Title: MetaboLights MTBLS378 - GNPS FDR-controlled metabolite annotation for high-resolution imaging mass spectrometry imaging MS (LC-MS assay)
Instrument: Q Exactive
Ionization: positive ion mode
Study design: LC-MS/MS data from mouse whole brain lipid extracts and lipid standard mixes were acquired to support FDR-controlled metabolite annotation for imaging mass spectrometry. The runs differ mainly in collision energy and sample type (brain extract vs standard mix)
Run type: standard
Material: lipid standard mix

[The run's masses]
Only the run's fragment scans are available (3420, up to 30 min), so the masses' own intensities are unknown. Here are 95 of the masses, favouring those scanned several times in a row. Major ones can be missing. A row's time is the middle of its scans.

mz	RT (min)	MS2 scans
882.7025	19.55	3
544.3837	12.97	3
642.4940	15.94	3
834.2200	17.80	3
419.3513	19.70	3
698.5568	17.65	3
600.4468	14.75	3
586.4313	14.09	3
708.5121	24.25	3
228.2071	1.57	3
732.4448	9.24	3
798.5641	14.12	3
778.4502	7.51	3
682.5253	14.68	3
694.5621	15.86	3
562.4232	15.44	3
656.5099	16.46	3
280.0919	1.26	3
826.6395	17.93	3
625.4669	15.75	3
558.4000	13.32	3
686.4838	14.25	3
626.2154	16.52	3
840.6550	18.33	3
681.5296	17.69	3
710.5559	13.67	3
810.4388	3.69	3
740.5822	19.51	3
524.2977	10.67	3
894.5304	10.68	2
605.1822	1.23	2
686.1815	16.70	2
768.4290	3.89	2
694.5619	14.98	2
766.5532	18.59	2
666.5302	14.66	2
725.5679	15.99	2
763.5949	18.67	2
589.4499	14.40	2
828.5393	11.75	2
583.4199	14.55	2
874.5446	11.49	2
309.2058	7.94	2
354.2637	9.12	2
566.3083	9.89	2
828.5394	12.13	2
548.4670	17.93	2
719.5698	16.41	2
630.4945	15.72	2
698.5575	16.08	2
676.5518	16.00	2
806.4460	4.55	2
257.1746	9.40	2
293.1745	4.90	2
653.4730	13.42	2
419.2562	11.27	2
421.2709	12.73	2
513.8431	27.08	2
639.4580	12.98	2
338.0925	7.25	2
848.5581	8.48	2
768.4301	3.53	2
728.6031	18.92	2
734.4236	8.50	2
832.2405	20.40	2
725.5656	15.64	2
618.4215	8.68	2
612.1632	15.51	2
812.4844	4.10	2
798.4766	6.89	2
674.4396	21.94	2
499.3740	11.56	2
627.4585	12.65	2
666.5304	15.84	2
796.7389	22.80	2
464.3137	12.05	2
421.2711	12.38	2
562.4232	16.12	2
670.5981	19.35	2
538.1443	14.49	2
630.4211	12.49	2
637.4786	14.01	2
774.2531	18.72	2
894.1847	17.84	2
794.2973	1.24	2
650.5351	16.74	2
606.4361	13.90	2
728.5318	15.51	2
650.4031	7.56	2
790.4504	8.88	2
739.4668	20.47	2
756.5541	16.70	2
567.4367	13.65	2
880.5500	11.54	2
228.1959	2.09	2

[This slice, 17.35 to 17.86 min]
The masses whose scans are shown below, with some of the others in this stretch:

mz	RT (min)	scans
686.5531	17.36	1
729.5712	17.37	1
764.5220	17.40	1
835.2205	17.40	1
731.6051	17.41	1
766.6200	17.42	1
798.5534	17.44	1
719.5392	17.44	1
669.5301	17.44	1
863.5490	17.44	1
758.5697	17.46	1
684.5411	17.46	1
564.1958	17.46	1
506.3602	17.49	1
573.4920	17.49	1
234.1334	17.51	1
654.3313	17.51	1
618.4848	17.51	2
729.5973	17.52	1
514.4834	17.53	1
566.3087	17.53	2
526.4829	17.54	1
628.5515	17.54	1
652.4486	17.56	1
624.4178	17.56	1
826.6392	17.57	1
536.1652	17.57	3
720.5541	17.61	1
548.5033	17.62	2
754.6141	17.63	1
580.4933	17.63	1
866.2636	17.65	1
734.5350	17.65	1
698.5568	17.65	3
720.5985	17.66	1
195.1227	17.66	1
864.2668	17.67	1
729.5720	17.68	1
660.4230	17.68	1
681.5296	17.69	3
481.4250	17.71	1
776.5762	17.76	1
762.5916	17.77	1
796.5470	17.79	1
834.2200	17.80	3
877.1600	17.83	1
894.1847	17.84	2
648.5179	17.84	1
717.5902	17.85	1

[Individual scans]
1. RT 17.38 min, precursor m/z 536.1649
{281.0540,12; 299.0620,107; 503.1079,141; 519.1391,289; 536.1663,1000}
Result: Likely siloxane background ion. This scan alone may not settle the call.

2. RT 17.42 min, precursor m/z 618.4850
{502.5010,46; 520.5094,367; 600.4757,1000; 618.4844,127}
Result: A weak lead: CerP 34:1;O2, C34H68NO6P, [M+H]+. This scan alone may not settle the call.
Annotated peaks: 618.4844: C34H69NO6P+ (precursor); 600.4757: C34H67NO5P+ (loss of H2O); 520.5094: C34H66NO2+ (loss of H3PO4)

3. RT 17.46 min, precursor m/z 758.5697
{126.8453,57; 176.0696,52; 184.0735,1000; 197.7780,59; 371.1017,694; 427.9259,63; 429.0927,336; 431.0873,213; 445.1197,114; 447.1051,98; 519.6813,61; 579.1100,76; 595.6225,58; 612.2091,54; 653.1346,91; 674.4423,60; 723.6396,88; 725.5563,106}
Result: Fragments are those of a phosphatidylcholine. Mass fits PC 34:2, C42H80NO8P, as [M+H]+.

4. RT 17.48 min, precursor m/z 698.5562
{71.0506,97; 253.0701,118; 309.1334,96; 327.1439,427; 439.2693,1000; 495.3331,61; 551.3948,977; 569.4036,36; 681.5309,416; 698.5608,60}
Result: Best ion formula, uncertain: C40H76NO8+. This scan alone may not settle the call. Some main peaks are unassigned, so the spectrum may be mixed.

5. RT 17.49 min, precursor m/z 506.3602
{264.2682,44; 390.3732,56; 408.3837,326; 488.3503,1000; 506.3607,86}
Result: C26H53NO6P+; most likely C26H52NO6P as [M+H]+. No structure assigned. Likely class: Sphingolipids.
Annotated peaks: 506.3607: C26H53NO6P+ (precursor); 488.3503: C26H51NO5P+ (loss of H2O); 408.3837: C26H50NO2+ (loss of H3PO4); 264.2682: C18H34N+

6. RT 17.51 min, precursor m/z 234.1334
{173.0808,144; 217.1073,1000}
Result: [M+NH4]+ of C10H16O5: Lactone G (AA-DEG), O=C1CCCCC(=O)OCCOCCO1, or an isomer much like it.
Possible structures for C10H16O5 [M+NH4]+ (probability): Lactone G (AA-DEG), O=C1CCCCC(=O)OCCOCCO1: 46%; none of these: 54%
Annotated peaks: 217.1073: C10H17O5+ (loss of NH3); 173.0808: C8H13O4+ (loss of C2H7NO)

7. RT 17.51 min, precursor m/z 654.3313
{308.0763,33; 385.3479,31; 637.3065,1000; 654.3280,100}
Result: Best ion formula, uncertain: C33H54NO8P2+. This scan alone may not settle the call.
Possible structures for C33H50O8P2 [M+NH4]+ (probability): CC(C)(C)c1ccc(OP2(=O)OCC3(CO2)COP(=O)(Oc2ccc(C(C)(C)C)cc2C(C)(C)C)OC3)c(C(C)(C)C)c1: 24%; CC(C)(C)c1cccc(C(C)(C)C)c1OP1(=O)OCC2(CO1)COP(=O)(Oc1c(C(C)(C)C)cccc1C(C)(C)C)OC2 (in silico): 3%; none of these: 73%
Annotated peaks: 654.3280: C33H54NO8P2+ (precursor); 637.3065: C33H51O8P2+ (loss of NH3)

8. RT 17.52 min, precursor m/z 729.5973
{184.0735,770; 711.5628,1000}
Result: Best ion formula, uncertain: C41H82N2O6P+. This scan alone may not settle the call.

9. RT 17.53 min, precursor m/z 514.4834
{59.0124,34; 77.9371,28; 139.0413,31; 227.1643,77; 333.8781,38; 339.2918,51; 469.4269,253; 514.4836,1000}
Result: By mass alone: 59.0124 C2H3O2+. Candidate ion formulas, none certain: C31H64NO4+ 0.32.

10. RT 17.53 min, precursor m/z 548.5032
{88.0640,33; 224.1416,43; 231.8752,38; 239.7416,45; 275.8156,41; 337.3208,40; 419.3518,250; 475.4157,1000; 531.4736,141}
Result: [M+NH4]+ of C35H62O3; probably Irganox 1076, CCCCCCCCCCCCCCCCCCOC(=O)CCc1cc(C(C)(C)C)c(O)c(C(C)(C)C)c1 or a near isomer. Likely class: Fatty Acyls.
Annotated peaks: 475.4157: C31H55O3+ (loss of C4H11N); 419.3518: C27H47O3+ (loss of C8H19N)

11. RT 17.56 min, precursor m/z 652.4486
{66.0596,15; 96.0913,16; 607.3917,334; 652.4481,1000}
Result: Best ion formula, uncertain: C38H64NNaO4P+.
Annotated peaks: 652.4481: C38H64NNaO4P+ (precursor); 607.3917: C36H57NaO4P+ (loss of C2H7N)

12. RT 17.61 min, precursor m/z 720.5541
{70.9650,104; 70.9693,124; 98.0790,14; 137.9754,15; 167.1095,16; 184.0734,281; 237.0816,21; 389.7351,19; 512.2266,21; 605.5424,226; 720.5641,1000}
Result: [M+H]+ of PC 31:0, C39H78NO8P (rule-based lipid annotation).

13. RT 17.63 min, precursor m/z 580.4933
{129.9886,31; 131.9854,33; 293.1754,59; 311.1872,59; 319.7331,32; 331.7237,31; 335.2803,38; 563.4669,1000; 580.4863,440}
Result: Best ion formula, uncertain: C35H66NO5+. This scan alone may not settle the call.
Annotated peaks: 563.4669: C35H63O5+ (loss of NH3); 293.1754: C17H25O4+

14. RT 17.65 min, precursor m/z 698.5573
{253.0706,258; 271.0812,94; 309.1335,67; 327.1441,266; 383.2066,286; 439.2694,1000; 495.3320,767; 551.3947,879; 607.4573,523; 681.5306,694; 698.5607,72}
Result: Best ion formula, uncertain: C40H76NO8+. This scan alone may not settle the call. Some main peaks are unassigned, so the spectrum may be mixed.

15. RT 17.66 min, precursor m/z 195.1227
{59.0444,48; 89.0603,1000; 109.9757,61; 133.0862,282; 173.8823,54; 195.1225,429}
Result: By mass alone: 133.0862 C6H13O3+, 89.0603 C4H9O2+. Candidate ion formulas, none certain: C8H19O5+ 0.27.

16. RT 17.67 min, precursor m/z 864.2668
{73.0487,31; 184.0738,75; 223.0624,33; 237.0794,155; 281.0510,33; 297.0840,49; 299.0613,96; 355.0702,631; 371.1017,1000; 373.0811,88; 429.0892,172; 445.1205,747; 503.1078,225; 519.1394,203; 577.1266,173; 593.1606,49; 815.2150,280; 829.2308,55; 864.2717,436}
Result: Likely siloxane background ion.

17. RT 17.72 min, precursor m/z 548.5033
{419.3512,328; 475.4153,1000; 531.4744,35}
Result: [M+NH4]+ of C35H62O3; probably Irganox 1076, CCCCCCCCCCCCCCCCCCOC(=O)CCc1cc(C(C)(C)C)c(O)c(C(C)(C)C)c1 or a near isomer. Likely class: Fatty Acyls.
Annotated peaks: 475.4153: C31H55O3+ (loss of C4H11N); 419.3512: C27H47O3+ (loss of C8H19N)

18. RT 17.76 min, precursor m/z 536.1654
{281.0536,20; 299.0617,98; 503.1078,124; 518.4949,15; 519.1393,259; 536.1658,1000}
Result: Likely siloxane background ion. This scan alone may not settle the call.

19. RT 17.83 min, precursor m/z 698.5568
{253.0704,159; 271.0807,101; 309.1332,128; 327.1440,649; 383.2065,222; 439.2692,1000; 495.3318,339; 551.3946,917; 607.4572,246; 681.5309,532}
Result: Best ion formula, uncertain: C40H76NO8+. This scan alone may not settle the call. Some main peaks are unassigned, so the spectrum may be mixed.

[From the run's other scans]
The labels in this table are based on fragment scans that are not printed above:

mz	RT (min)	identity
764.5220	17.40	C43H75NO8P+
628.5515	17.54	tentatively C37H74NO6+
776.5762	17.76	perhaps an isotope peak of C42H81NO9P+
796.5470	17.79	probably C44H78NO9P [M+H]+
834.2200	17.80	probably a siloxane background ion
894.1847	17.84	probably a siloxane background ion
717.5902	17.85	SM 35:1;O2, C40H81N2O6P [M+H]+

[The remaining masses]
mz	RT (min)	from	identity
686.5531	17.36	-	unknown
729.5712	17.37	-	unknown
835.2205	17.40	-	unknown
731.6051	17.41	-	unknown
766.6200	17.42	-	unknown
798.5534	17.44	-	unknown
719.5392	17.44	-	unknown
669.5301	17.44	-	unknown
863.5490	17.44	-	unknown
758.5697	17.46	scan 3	PC 34:2, C42H80NO8P [M+H]+
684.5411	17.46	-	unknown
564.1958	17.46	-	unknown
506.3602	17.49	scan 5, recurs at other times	probably C26H52NO6P [M+H]+ (perhaps background, or a peak's tail)
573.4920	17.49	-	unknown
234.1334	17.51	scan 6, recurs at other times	Lactone G (AA-DEG) or an isomer, C10H16O5 [M+NH4]+, usually a lab contaminant (perhaps background, or a peak's tail)
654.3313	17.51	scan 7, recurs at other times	tentatively C33H54NO8P2+ (perhaps background, or a peak's tail)
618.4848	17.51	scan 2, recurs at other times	tentatively CerP 34:1;O2, C34H68NO6P [M+H]+ (perhaps background, or a peak's tail)
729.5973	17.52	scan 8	tentatively C41H82N2O6P+
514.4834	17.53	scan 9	unknown
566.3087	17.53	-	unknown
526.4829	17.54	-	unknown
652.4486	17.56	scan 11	tentatively C38H64NNaO4P+
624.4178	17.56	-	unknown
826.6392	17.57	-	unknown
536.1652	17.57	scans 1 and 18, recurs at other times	probably a siloxane background ion (perhaps background, or a peak's tail)
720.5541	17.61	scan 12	PC 31:0, C39H78NO8P [M+H]+
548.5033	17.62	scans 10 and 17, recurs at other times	likely Irganox 1076 or an isomer, C35H62O3 [M+NH4]+, usually a lab contaminant (perhaps background, or a peak's tail)
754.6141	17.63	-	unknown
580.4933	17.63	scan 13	tentatively C35H66NO5+
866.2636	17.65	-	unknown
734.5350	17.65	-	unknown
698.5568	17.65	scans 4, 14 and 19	tentatively C40H76NO8+ (the spectrum may be mixed)
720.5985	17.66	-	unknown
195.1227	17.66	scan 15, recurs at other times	unknown (perhaps background, or a peak's tail)
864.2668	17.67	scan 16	probably a siloxane background ion
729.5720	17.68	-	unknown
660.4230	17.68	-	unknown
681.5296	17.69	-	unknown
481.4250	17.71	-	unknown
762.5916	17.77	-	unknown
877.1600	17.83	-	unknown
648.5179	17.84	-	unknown